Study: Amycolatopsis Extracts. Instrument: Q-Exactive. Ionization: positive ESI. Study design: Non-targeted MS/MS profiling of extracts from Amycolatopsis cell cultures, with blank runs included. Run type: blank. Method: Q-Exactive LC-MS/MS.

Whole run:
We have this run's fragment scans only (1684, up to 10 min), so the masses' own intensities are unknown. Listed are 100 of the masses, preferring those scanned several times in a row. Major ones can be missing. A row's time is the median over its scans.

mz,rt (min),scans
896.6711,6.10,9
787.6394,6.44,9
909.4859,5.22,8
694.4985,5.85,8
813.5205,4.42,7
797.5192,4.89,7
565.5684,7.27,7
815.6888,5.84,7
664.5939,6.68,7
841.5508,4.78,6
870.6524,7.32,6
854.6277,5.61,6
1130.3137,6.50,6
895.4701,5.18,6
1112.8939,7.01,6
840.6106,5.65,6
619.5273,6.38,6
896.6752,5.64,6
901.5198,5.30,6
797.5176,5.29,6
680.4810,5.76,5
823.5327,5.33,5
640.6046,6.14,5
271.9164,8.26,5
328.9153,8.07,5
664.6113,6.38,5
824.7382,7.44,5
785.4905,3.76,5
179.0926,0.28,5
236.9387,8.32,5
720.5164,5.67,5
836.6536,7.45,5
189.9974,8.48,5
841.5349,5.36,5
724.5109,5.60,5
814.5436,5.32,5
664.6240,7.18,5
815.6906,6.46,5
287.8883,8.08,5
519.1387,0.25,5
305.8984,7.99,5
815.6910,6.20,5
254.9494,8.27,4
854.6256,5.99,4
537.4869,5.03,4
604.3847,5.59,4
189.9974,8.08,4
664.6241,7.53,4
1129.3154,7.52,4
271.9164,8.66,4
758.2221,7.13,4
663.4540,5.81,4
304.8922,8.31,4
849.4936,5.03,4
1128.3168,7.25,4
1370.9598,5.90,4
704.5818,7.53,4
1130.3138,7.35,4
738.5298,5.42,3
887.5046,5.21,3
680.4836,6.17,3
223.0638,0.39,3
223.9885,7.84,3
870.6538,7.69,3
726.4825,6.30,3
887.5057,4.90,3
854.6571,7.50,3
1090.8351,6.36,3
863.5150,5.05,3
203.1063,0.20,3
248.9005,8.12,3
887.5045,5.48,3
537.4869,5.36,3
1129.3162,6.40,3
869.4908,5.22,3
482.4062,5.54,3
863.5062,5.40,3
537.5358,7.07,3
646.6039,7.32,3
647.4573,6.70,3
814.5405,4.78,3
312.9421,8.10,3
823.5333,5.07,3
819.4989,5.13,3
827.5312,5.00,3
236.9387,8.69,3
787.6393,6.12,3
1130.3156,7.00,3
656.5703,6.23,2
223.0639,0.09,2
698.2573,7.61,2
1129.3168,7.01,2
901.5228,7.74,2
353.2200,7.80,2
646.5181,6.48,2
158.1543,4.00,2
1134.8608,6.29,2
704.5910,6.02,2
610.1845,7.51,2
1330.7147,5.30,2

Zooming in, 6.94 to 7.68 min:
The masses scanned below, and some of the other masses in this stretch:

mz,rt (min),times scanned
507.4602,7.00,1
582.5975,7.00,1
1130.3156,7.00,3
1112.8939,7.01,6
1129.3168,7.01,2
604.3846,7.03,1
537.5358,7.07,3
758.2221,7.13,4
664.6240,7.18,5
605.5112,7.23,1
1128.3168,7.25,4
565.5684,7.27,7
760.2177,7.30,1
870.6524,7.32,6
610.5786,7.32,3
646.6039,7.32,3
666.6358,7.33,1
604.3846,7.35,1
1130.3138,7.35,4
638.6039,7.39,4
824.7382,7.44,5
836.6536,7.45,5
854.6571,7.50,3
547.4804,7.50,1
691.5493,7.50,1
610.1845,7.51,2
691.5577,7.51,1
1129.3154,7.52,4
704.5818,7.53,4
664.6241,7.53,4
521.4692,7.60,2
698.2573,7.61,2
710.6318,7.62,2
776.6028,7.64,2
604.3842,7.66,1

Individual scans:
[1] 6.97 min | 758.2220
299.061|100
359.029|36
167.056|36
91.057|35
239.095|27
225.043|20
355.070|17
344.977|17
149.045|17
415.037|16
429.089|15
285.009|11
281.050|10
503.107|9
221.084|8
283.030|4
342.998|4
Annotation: Likely siloxane background ion. (p = 0.95)

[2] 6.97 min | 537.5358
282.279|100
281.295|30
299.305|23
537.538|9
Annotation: Likely N-[2-(hexadecanoylamino)ethyl]hexadecanamide, CCCCCCCCCCCCCCCC(=O)NCCNC(=O)CCCCCCCCCCCCCCC or a close isomer (C34H68N2O2, [M+H]+). (p = 0.73). Likely class: Fatty Acyls.
Peak formulas, by exact mass:
  281.295 C18H37N2+
  282.279 C18H36NO+
  299.305 C18H39N2O+
  537.538 precursor

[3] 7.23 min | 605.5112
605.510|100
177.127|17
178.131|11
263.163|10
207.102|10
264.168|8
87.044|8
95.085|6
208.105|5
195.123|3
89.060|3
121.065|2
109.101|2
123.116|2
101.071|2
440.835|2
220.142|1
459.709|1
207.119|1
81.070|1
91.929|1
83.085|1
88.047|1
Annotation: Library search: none. Tentative formulas, best first: C33H69N2O7+, score 0.12. Small ions: 101.071 C4H9N2O+, 89.060 C4H9O2+, 87.044 C4H7O2+, 83.085 C6H11+.

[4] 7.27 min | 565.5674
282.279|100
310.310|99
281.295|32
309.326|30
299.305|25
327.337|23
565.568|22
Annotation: Likely N-[2-(hexadecanoylamino)ethyl]octadecanamide, CCCCCCCCCCCCCCCCCC(=O)NCCNC(=O)CCCCCCCCCCCCCCC or a close isomer (C36H72N2O2, [M+H]+). (p = 0.73).
Peak formulas, by exact mass:
  281.295 C18H37N2+
  282.279 C18H36NO+
  299.305 C18H39N2O+
  309.326 C20H41N2+
  310.310 C20H40NO+
  327.337 C20H43N2O+
  565.568 precursor

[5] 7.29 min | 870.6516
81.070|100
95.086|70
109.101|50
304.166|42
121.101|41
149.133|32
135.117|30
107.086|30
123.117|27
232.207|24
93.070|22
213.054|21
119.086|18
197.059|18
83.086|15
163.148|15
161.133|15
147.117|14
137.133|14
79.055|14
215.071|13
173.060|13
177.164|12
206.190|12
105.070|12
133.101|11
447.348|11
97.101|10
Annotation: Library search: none. Formula: undetermined. Small ions: 97.101 C7H13+, 83.086 C6H11+.

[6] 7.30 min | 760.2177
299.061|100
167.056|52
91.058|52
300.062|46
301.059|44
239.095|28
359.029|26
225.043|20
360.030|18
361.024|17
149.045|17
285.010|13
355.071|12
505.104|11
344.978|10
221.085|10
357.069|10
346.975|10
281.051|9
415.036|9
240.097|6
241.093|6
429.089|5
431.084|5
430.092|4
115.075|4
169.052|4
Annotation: Likely siloxane background ion. (p = 0.95)

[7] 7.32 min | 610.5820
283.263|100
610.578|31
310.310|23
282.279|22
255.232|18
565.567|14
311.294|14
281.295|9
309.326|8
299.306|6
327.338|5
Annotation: Ion formula C38H76NO4+; adduct and structure open. (p = 0.95).
Peak formulas, by exact mass:
  255.232 C16H31O2+
  282.279 C18H36NO+
  283.263 C18H35O2+
  310.310 C20H40NO+
  311.294 C20H39O2+
  610.578 precursor

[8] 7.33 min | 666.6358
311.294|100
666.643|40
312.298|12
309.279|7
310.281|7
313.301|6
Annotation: Ion C42H82NO4+, likely [M]+ of C42H82NO4; structure open. What was isolated is the M+2 isotope of that ion. (p = 0.70)

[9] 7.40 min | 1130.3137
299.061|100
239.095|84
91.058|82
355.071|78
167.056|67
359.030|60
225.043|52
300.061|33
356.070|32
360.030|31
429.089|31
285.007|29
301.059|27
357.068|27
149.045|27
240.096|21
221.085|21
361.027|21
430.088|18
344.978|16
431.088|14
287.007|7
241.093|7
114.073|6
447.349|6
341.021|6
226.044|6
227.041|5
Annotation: Likely siloxane background ion. (p = 0.95)

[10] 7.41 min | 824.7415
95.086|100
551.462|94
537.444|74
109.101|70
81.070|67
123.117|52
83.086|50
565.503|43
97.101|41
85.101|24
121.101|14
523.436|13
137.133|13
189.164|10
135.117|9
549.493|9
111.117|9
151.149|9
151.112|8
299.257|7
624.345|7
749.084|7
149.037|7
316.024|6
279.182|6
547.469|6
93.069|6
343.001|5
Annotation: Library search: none. Formula: undetermined. Small ions: 111.117 C8H15+, 97.101 C7H13+, 85.101 C6H13+, 83.086 C6H11+.

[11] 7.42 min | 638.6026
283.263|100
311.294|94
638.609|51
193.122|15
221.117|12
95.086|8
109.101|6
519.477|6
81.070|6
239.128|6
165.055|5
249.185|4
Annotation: Best ion formula, uncertain: C40H80NO4+. A better scan would help confirm this. (p = 0.84).
Peak formulas, by exact mass:
  81.070 C6H9+
  95.086 C7H11+
  109.101 C8H13+
  193.122 C12H17O2+
  249.185 C16H25O2+
  283.263 C18H35O2+
  311.294 C20H39O2+
  638.609 precursor

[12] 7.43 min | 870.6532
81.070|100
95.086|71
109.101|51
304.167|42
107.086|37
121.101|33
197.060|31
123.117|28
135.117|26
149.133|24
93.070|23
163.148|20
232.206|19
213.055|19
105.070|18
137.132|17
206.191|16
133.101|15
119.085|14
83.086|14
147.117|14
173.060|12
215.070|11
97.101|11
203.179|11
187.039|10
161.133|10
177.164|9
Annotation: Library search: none. Formula: undetermined. Small ions: 97.101 C7H13+, 83.086 C6H11+.

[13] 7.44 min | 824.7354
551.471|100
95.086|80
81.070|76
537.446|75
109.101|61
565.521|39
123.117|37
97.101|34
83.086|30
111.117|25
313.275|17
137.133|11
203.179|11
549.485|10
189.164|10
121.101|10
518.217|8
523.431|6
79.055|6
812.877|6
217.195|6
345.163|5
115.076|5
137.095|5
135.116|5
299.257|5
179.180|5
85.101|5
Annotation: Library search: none. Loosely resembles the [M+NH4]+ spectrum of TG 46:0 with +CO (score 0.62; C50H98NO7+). Formula: undetermined. Small ions: 111.117 C8H15+, 97.101 C7H13+, 83.086 C6H11+.

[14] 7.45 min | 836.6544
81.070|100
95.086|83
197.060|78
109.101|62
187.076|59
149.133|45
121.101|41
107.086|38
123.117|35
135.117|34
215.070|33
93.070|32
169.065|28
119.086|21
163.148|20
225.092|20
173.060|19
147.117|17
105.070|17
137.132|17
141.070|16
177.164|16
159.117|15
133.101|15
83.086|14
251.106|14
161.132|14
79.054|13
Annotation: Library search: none. Formula: undetermined. Small ions: 83.086 C6H11+.

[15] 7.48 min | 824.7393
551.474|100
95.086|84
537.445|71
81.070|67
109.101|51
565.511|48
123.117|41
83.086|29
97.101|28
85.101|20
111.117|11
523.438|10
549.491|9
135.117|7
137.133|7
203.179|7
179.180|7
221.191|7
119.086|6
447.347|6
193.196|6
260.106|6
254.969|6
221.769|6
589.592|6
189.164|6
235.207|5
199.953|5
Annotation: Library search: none. Formula: undetermined. Small ions: 111.117 C8H15+, 97.101 C7H13+, 85.101 C6H13+, 83.086 C6H11+.

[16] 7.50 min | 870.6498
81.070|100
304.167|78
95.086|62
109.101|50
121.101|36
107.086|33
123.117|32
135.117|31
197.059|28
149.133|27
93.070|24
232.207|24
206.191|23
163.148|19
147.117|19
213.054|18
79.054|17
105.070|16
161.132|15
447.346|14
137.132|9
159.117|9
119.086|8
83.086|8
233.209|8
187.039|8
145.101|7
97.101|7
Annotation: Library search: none. Formula: undetermined. Small ions: 97.101 C7H13+, 83.086 C6H11+.

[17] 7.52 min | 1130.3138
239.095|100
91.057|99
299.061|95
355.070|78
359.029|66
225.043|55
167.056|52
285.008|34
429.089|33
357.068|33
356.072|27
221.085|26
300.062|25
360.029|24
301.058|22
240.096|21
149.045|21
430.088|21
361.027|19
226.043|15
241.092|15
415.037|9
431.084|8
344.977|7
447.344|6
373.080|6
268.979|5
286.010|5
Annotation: Likely siloxane background ion. (p = 0.95)

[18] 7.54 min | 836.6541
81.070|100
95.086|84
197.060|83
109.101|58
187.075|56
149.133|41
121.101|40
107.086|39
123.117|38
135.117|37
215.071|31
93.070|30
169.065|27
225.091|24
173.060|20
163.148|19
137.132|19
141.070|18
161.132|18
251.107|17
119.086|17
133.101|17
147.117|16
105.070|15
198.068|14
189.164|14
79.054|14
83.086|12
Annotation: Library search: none. Formula: undetermined. Small ions: 83.086 C6H11+.

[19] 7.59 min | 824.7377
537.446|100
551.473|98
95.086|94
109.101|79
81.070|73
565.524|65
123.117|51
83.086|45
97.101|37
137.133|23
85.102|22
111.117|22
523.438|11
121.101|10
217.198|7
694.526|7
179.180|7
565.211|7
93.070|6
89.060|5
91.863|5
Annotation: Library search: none. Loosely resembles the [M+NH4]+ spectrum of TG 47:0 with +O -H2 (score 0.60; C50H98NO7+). Formula: undetermined. Small ions: 111.117 C8H15+, 97.101 C7H13+, 89.060 C4H9O2+, 85.102 C6H13+, 83.086 C6H11+.

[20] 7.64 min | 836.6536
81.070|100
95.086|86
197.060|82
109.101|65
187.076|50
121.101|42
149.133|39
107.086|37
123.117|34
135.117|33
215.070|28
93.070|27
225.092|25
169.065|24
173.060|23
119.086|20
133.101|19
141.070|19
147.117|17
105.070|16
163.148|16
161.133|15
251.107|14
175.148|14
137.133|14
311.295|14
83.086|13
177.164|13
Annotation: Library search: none. Formula: undetermined. Small ions: 83.086 C6H11+.

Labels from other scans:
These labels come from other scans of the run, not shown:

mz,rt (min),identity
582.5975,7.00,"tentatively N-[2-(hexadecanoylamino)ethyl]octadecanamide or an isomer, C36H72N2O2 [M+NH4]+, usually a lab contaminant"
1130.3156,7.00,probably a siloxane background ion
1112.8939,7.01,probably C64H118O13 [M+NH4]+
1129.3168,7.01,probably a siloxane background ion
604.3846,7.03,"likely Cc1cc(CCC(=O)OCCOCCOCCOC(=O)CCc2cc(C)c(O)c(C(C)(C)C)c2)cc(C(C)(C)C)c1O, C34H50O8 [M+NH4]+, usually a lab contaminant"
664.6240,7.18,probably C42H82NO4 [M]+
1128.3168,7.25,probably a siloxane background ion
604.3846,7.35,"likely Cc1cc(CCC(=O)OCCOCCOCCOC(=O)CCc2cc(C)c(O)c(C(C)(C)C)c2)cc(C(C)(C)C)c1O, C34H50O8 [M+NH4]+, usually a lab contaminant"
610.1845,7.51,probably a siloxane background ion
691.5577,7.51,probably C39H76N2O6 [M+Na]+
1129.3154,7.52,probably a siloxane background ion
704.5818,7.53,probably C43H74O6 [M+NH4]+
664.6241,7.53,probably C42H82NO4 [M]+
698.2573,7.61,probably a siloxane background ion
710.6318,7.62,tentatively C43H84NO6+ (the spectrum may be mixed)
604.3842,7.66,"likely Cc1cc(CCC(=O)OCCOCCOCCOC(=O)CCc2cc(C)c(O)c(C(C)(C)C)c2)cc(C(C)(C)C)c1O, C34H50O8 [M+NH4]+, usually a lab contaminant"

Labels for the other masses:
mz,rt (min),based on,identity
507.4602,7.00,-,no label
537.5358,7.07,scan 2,"likely N-[2-(hexadecanoylamino)ethyl]hexadecanamide or an isomer, C34H68N2O2 [M+H]+, usually a lab contaminant"
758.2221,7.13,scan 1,probably a siloxane background ion
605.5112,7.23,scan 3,no label
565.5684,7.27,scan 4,"likely N-[2-(hexadecanoylamino)ethyl]octadecanamide or an isomer, C36H72N2O2 [M+H]+, usually a lab contaminant"
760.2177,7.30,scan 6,probably a siloxane background ion
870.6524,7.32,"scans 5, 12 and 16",no label
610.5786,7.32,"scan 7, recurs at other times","C38H76NO4+ (perhaps background, or a peak's tail)"
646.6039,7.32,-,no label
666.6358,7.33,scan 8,perhaps an isotope peak of C42H82NO4+
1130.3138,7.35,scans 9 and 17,probably a siloxane background ion
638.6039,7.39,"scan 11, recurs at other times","tentatively C40H80NO4+ (perhaps background, or a peak's tail)"
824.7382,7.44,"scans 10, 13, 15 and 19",no label
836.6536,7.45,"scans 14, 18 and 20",no label
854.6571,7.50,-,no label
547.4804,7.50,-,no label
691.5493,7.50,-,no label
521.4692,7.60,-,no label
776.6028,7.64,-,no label